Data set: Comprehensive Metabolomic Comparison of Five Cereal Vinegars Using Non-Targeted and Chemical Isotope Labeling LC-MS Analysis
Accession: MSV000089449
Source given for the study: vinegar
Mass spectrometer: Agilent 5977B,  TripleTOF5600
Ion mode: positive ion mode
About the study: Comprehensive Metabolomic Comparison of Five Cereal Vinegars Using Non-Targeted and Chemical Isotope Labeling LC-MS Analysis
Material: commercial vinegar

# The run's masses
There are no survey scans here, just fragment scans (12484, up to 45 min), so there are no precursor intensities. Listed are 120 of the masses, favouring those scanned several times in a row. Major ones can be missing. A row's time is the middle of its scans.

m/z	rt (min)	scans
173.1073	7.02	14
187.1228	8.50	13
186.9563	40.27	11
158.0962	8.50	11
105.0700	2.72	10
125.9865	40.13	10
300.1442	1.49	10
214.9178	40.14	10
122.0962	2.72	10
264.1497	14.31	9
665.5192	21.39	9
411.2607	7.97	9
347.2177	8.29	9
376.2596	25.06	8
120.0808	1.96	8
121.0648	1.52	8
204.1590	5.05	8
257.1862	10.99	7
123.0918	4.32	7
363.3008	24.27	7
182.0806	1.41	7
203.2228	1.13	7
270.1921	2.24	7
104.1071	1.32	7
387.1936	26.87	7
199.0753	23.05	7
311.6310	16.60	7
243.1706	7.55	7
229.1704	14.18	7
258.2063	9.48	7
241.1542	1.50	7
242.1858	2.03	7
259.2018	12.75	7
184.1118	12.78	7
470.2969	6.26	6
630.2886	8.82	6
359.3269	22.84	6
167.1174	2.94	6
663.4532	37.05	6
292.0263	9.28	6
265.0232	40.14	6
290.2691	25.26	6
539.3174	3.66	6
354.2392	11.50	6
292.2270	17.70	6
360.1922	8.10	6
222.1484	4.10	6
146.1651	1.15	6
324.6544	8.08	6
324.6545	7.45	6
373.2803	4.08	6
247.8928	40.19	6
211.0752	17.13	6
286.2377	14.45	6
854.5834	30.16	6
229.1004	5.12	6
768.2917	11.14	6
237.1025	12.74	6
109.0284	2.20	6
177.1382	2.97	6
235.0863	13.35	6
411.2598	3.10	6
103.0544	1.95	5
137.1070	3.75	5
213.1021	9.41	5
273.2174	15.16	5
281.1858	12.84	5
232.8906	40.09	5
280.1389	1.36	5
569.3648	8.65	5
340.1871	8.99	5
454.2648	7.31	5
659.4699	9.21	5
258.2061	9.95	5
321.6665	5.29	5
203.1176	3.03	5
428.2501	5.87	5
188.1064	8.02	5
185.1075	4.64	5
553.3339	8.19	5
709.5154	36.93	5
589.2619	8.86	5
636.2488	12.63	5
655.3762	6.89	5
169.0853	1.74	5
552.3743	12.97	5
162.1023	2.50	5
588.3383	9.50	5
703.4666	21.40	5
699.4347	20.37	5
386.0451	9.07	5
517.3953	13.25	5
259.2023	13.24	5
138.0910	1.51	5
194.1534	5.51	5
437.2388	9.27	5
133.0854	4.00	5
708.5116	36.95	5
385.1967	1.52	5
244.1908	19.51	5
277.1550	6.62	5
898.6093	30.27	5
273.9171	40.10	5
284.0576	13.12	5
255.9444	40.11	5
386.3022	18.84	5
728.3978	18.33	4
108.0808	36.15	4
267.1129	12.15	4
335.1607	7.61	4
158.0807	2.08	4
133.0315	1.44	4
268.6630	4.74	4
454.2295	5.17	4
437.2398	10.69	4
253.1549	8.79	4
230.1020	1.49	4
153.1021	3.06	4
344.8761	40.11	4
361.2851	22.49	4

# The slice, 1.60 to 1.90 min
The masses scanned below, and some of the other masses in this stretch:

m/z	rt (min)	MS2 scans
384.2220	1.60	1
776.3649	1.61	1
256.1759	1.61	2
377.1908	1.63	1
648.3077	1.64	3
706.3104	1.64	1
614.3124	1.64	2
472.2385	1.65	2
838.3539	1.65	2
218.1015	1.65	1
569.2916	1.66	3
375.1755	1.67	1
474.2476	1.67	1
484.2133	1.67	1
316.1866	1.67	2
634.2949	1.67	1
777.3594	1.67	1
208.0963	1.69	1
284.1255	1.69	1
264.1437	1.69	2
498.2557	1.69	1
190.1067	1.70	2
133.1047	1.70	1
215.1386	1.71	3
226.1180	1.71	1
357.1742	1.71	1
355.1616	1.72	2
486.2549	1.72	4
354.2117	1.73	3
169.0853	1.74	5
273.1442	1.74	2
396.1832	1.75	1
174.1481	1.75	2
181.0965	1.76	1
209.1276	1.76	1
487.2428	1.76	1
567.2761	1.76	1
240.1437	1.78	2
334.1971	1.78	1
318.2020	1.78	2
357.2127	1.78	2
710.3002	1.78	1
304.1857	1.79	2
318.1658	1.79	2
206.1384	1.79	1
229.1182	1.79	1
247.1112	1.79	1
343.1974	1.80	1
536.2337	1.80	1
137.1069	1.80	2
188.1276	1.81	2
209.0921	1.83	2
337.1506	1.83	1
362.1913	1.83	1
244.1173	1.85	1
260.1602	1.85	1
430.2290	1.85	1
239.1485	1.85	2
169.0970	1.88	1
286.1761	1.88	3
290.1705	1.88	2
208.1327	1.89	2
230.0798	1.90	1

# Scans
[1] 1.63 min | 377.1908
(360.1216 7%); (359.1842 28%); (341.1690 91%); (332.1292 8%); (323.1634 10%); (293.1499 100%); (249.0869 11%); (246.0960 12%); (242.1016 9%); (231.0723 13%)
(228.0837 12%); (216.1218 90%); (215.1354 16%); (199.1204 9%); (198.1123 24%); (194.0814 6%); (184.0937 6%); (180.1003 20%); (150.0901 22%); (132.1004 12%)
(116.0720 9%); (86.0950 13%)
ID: Precursor loses 2 H2O to 341.1690. Ion C16H29N2O8+, likely [M+H]+ of C16H28N2O8; structure open. (p = 0.87). Likely class: Carboxylic acids and derivatives.
Chance of each structure for C16H28N2O8 [M+H]+: CC(C)C(NCC(=O)C(O)C(O)C(O)CO)C(=O)N1CCCC1C(=O)O (in silico) (9%); CC(C)C(NCC1(O)OC(CO)C(O)C1O)C(=O)N1CCCC1C(=O)O (in silico) (5%); something else (86%)

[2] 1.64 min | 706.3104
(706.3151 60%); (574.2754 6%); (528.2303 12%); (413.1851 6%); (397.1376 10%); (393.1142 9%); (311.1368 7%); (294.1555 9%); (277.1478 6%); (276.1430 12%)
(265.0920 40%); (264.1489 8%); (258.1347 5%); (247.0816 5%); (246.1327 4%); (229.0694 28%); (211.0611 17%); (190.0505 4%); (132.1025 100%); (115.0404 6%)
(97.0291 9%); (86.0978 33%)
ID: Small ions: 132.1025 C6H14NO2+, 97.0291 C5H5O2+. No confident formula. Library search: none.

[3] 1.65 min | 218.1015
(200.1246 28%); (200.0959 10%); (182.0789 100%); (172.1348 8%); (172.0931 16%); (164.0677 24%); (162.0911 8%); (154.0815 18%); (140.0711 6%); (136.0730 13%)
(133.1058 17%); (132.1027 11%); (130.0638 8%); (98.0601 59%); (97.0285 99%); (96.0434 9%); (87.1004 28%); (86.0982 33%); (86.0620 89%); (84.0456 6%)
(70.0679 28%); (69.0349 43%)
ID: Ion formula C9H16NO5+; adduct and structure open. This ion alone may not settle the call.

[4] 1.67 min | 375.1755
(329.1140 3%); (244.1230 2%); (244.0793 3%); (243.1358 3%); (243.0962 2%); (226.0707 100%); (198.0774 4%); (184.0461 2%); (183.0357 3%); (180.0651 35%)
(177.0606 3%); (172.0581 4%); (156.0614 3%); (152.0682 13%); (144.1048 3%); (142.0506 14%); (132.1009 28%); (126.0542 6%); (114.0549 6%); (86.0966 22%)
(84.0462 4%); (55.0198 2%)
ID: Small ions: 142.0506 C6H8NO3+, 114.0549 C5H8NO2+, 86.0966 C5H12N+. No confident formula. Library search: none.

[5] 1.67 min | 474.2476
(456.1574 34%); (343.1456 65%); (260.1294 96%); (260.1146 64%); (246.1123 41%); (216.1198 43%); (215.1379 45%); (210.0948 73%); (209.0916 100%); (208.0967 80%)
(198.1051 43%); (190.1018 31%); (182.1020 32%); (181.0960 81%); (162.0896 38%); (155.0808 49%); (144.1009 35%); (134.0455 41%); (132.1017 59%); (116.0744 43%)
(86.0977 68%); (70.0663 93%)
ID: Small ions: 70.0663 C4H8N+. No confident formula. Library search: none.

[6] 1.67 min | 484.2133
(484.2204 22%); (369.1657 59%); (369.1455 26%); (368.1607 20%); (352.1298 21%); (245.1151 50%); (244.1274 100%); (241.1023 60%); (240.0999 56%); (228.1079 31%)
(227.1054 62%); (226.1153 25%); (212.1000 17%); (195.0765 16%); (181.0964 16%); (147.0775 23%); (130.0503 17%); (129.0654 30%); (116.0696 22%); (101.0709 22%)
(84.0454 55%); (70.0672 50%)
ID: Small ions: 130.0503 C5H8NO3+, 129.0654 C5H9N2O2+, 116.0696 C5H10NO2+, 101.0709 C4H9N2O+, 84.0454 C4H6NO+. Ranked ion formulas (unconfirmed): C18H34N3O12+ 0.08. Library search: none.

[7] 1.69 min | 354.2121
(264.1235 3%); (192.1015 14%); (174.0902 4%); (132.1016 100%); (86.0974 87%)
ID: Small ions: 86.0974 C5H12N+. Ranked ion formulas (unconfirmed): C15H32NO8+ 0.57. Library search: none.

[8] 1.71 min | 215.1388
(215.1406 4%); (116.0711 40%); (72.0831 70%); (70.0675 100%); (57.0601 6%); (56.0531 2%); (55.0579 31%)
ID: Ion formula C10H19N2O3+; adduct and structure open. This scan alone may not settle the call. Some main peaks are unassigned, so the spectrum may be mixed.

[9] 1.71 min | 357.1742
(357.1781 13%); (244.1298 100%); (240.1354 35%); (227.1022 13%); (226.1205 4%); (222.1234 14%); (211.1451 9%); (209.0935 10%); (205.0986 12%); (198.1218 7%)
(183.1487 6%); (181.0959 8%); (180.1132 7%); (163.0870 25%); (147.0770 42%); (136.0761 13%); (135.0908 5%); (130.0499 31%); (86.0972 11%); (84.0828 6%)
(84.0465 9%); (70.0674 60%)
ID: Small ions: 130.0499 C5H8NO3+, 86.0972 C5H12N+. No confident formula. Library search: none.

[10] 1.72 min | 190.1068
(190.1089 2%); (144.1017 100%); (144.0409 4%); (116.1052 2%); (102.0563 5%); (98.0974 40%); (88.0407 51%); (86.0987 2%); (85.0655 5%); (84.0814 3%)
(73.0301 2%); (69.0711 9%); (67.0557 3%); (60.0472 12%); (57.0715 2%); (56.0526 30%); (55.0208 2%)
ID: Precursor loses CH2O2 to 144.1017. Ion formula C8H16NO4+; adduct and structure open. (p = 0.93) Likely class: Carboxylic acids and derivatives. This scan alone may not settle the call.

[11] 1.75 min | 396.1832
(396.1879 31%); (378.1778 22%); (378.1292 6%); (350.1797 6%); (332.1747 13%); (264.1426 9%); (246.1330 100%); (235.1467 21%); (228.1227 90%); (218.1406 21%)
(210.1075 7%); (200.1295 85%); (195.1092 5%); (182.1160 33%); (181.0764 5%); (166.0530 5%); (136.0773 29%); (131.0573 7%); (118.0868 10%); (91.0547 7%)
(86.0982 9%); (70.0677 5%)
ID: Small ions: 118.0868 C5H12NO2+, 91.0547 C7H7+. No confident formula. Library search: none.

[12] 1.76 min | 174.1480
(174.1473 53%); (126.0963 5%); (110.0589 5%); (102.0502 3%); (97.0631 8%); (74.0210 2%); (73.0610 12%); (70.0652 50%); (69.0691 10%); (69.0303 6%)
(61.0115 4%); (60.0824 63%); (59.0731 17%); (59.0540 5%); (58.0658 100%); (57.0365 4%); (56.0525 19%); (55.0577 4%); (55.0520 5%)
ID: Small ions: 70.0652 C4H8N+, 69.0691 C5H9+, 58.0658 C3H8N+. No confident formula. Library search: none.

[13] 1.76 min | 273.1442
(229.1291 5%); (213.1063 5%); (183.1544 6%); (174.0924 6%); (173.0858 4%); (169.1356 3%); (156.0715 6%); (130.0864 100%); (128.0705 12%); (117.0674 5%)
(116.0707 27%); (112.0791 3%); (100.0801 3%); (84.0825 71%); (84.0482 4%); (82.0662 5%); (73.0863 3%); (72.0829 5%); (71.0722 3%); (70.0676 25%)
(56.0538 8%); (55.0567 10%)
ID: Small ions: 116.0707 C5H10NO2+, 82.0662 C5H8N+. No confident formula. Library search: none.

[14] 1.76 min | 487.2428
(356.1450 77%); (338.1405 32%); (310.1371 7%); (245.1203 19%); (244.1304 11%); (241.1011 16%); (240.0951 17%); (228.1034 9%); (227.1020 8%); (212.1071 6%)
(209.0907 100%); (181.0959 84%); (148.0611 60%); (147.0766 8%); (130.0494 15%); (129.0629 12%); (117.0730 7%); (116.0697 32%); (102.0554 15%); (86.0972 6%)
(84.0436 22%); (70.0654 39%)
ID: Small ions: 116.0697 C5H10NO2+, 102.0554 C4H8NO2+, 86.0972 C5H12N+, 70.0654 C4H8N+. No confident formula. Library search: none.

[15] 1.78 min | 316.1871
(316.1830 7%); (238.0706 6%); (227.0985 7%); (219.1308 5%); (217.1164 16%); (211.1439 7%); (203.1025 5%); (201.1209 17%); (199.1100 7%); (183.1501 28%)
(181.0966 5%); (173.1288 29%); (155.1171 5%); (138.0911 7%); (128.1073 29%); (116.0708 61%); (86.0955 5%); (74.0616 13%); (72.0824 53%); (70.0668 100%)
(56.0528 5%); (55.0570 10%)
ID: Ion formula C14H26N3O5+; adduct and structure open. This scan alone may not settle the call. Some main peaks are unassigned, so the spectrum may be mixed.

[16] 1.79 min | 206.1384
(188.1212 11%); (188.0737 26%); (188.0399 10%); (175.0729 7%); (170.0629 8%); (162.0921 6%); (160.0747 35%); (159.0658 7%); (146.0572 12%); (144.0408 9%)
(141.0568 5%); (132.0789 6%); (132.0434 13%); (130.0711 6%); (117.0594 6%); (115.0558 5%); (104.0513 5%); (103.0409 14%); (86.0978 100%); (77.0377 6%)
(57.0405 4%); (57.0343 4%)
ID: Ion formula probably C9H20NO4+. This ion alone may not settle the call.

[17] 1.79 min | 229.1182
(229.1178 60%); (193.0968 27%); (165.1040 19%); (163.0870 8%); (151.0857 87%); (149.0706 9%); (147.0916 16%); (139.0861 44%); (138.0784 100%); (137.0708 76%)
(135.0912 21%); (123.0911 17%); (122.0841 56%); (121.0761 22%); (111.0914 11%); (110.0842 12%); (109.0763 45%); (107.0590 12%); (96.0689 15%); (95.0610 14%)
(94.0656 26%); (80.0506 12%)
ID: Ion formula C10H17N2O4+; adduct and structure open. (p = 0.96) Likely class: Diazines.

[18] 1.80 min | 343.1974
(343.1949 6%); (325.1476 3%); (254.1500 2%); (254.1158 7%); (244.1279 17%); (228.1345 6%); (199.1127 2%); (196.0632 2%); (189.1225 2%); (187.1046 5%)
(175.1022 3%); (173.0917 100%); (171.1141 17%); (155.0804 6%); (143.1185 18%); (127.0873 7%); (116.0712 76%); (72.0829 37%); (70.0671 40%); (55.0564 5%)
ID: Ion C15H27N4O5+, likely [M+H]+ of C15H26N4O5; structure open. (p = 0.91) Likely class: Polypeptides.

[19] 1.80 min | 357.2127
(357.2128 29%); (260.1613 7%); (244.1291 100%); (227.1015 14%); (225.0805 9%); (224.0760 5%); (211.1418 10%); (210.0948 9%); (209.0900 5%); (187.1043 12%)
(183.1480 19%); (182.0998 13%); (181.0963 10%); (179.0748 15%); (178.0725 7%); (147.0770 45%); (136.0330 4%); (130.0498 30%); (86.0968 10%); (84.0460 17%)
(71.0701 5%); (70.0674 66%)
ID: Ion C16H29N4O5+, likely [M+H]+ of C16H28N4O5; structure open. (p = 0.95).
Chance of each structure for C16H28N4O5 [M+H]+: Leu-Pro-Gln, CC(C)CC(N)C(=O)N1CCCC1C(=O)NC(CCC(N)=O)C(=O)O (24%); Ile-Pro-Gln, CCC(C)C(N)C(=O)N1CCCC1C(=O)NC(CCC(N)=O)C(=O)O (15%); something else (61%)

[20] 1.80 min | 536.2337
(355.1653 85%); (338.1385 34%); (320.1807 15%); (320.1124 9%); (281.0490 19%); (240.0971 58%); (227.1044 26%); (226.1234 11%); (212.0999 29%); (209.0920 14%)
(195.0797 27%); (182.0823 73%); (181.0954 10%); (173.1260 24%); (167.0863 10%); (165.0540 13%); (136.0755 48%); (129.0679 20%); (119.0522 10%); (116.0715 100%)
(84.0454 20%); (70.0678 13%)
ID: Small ions: 116.0715 C5H10NO2+, 84.0454 C4H6NO+. No confident formula. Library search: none.

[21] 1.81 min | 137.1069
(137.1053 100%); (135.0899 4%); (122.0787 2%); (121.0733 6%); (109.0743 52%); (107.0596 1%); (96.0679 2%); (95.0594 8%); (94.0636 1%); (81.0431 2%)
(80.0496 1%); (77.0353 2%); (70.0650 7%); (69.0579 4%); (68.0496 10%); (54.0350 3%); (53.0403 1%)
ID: Precursor loses C3H6 to 95.0594. Small ions: 70.0650 C4H8N+, 68.0496 C4H6N+, 54.0350 C3H4N+. No confident formula. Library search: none.

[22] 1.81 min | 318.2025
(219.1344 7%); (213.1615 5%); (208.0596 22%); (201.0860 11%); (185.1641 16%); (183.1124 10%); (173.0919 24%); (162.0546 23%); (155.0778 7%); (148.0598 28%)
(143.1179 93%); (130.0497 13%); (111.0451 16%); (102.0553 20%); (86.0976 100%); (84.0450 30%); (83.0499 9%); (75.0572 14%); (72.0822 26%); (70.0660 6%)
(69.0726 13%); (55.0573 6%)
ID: Ion C14H28N3O5+, likely [M+H]+ of C14H27N3O5; structure open. (p = 0.78).
Chance of each structure for C14H27N3O5 [M+H]+: Leu-Val-Ser, CC(C)CC(N)C(=O)NC(C(=O)NC(CO)C(=O)O)C(C)C (13%); Leu-Ser-Val, CC(C)CC(N)C(=O)NC(CO)C(=O)NC(C(=O)O)C(C)C (8%); Ile-Val-Ser, CCC(C)C(N)C(=O)NC(C(=O)NC(CO)C(=O)O)C(C)C (6%); Val-Leu-Ser, CC(C)CC(NC(=O)C(N)C(C)C)C(=O)NC(CO)C(=O)O (6%); something else (67%)

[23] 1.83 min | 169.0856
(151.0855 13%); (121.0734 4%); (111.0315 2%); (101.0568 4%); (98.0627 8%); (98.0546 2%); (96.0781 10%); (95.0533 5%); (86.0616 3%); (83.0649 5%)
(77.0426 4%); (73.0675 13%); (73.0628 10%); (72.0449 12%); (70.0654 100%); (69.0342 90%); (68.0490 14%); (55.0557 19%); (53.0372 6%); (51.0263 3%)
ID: Small ions: 69.0342 C4H5O+. No confident formula. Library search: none.

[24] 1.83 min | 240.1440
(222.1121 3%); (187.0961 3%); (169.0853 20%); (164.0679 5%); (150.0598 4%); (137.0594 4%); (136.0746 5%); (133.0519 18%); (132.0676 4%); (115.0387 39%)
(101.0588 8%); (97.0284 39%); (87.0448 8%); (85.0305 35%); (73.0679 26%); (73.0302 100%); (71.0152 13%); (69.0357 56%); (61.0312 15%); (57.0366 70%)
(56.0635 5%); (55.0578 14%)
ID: Ion C9H22NO6+, likely [M+NH4]+ of C9H18O6; structure open. Some main peaks are unassigned, so the spectrum may be mixed.

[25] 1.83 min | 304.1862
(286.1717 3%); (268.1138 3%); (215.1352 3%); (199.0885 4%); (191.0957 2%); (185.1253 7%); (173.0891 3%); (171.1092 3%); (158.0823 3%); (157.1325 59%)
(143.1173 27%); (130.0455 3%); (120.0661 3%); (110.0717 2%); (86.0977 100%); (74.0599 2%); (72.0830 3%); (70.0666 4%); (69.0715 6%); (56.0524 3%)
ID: Ion formula C13H26N3O5+; adduct and structure open. This scan alone may not settle the call.

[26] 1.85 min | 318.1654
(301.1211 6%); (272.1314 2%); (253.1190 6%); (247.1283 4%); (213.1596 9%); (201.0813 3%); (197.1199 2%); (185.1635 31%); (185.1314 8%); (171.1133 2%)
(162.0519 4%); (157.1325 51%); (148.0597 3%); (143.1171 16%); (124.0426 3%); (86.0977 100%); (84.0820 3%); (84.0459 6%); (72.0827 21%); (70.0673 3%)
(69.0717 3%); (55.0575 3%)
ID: Ion C13H24N3O6+, likely [M+H]+ of C13H23N3O6; structure open. (p = 0.95)

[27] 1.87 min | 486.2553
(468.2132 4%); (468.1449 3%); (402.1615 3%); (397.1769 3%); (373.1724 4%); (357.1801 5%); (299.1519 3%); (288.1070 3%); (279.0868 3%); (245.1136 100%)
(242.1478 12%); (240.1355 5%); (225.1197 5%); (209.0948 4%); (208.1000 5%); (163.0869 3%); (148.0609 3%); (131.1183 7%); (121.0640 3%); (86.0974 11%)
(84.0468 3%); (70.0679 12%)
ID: Ion C21H36N5O8+, likely [M+H]+ of C21H35N5O8; structure open. This scan alone may not settle the call. (p = 0.90)

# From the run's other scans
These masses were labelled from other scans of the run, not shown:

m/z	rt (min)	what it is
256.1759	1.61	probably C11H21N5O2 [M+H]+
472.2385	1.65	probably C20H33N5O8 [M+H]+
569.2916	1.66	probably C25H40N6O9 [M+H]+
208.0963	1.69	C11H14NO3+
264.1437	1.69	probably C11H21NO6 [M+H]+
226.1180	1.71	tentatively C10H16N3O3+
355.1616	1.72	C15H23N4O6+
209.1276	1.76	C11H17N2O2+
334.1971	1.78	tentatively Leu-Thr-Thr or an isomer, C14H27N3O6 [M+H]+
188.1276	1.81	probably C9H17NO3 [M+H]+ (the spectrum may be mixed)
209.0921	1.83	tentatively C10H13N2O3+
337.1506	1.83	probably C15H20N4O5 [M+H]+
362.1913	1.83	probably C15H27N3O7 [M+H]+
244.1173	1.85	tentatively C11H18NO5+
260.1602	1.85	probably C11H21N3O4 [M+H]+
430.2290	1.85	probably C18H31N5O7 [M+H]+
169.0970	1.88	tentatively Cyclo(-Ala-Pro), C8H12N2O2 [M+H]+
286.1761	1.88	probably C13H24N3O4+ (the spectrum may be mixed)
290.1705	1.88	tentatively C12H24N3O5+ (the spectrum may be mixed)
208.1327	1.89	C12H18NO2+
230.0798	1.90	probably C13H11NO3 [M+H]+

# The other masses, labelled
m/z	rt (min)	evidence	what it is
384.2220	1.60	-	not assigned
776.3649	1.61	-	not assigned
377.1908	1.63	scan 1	probably C16H28N2O8 [M+H]+
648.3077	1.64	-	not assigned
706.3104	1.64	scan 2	not assigned
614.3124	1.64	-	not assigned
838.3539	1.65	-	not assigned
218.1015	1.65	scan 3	probably C9H16NO5+
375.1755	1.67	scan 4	not assigned
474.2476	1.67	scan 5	not assigned
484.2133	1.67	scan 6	not assigned
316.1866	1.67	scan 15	probably C14H26N3O5+ (the spectrum may be mixed)
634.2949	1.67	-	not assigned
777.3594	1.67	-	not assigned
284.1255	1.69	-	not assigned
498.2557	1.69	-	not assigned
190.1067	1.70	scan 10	probably C8H16NO4+
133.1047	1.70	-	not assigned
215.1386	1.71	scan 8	probably C10H19N2O3+ (the spectrum may be mixed)
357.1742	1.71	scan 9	not assigned
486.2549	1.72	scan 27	probably C21H35N5O8 [M+H]+
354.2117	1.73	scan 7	not assigned
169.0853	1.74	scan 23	not assigned
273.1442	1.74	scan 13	not assigned
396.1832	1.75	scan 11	not assigned
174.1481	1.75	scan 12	not assigned
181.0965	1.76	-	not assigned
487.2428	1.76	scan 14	not assigned
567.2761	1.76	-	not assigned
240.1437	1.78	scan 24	probably C9H18O6 [M+NH4]+ (the spectrum may be mixed)
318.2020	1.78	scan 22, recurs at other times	probably C14H27N3O5 [M+H]+ (perhaps background, or a peak's tail)
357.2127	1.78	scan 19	probably C16H28N4O5 [M+H]+
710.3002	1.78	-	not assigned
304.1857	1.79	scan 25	probably C13H26N3O5+
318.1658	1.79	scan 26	probably C13H23N3O6 [M+H]+
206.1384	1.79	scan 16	tentatively C9H20NO4+
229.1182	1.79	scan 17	C10H17N2O4+
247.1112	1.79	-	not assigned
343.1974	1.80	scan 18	probably C15H26N4O5 [M+H]+
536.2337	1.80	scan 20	not assigned
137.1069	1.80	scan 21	not assigned
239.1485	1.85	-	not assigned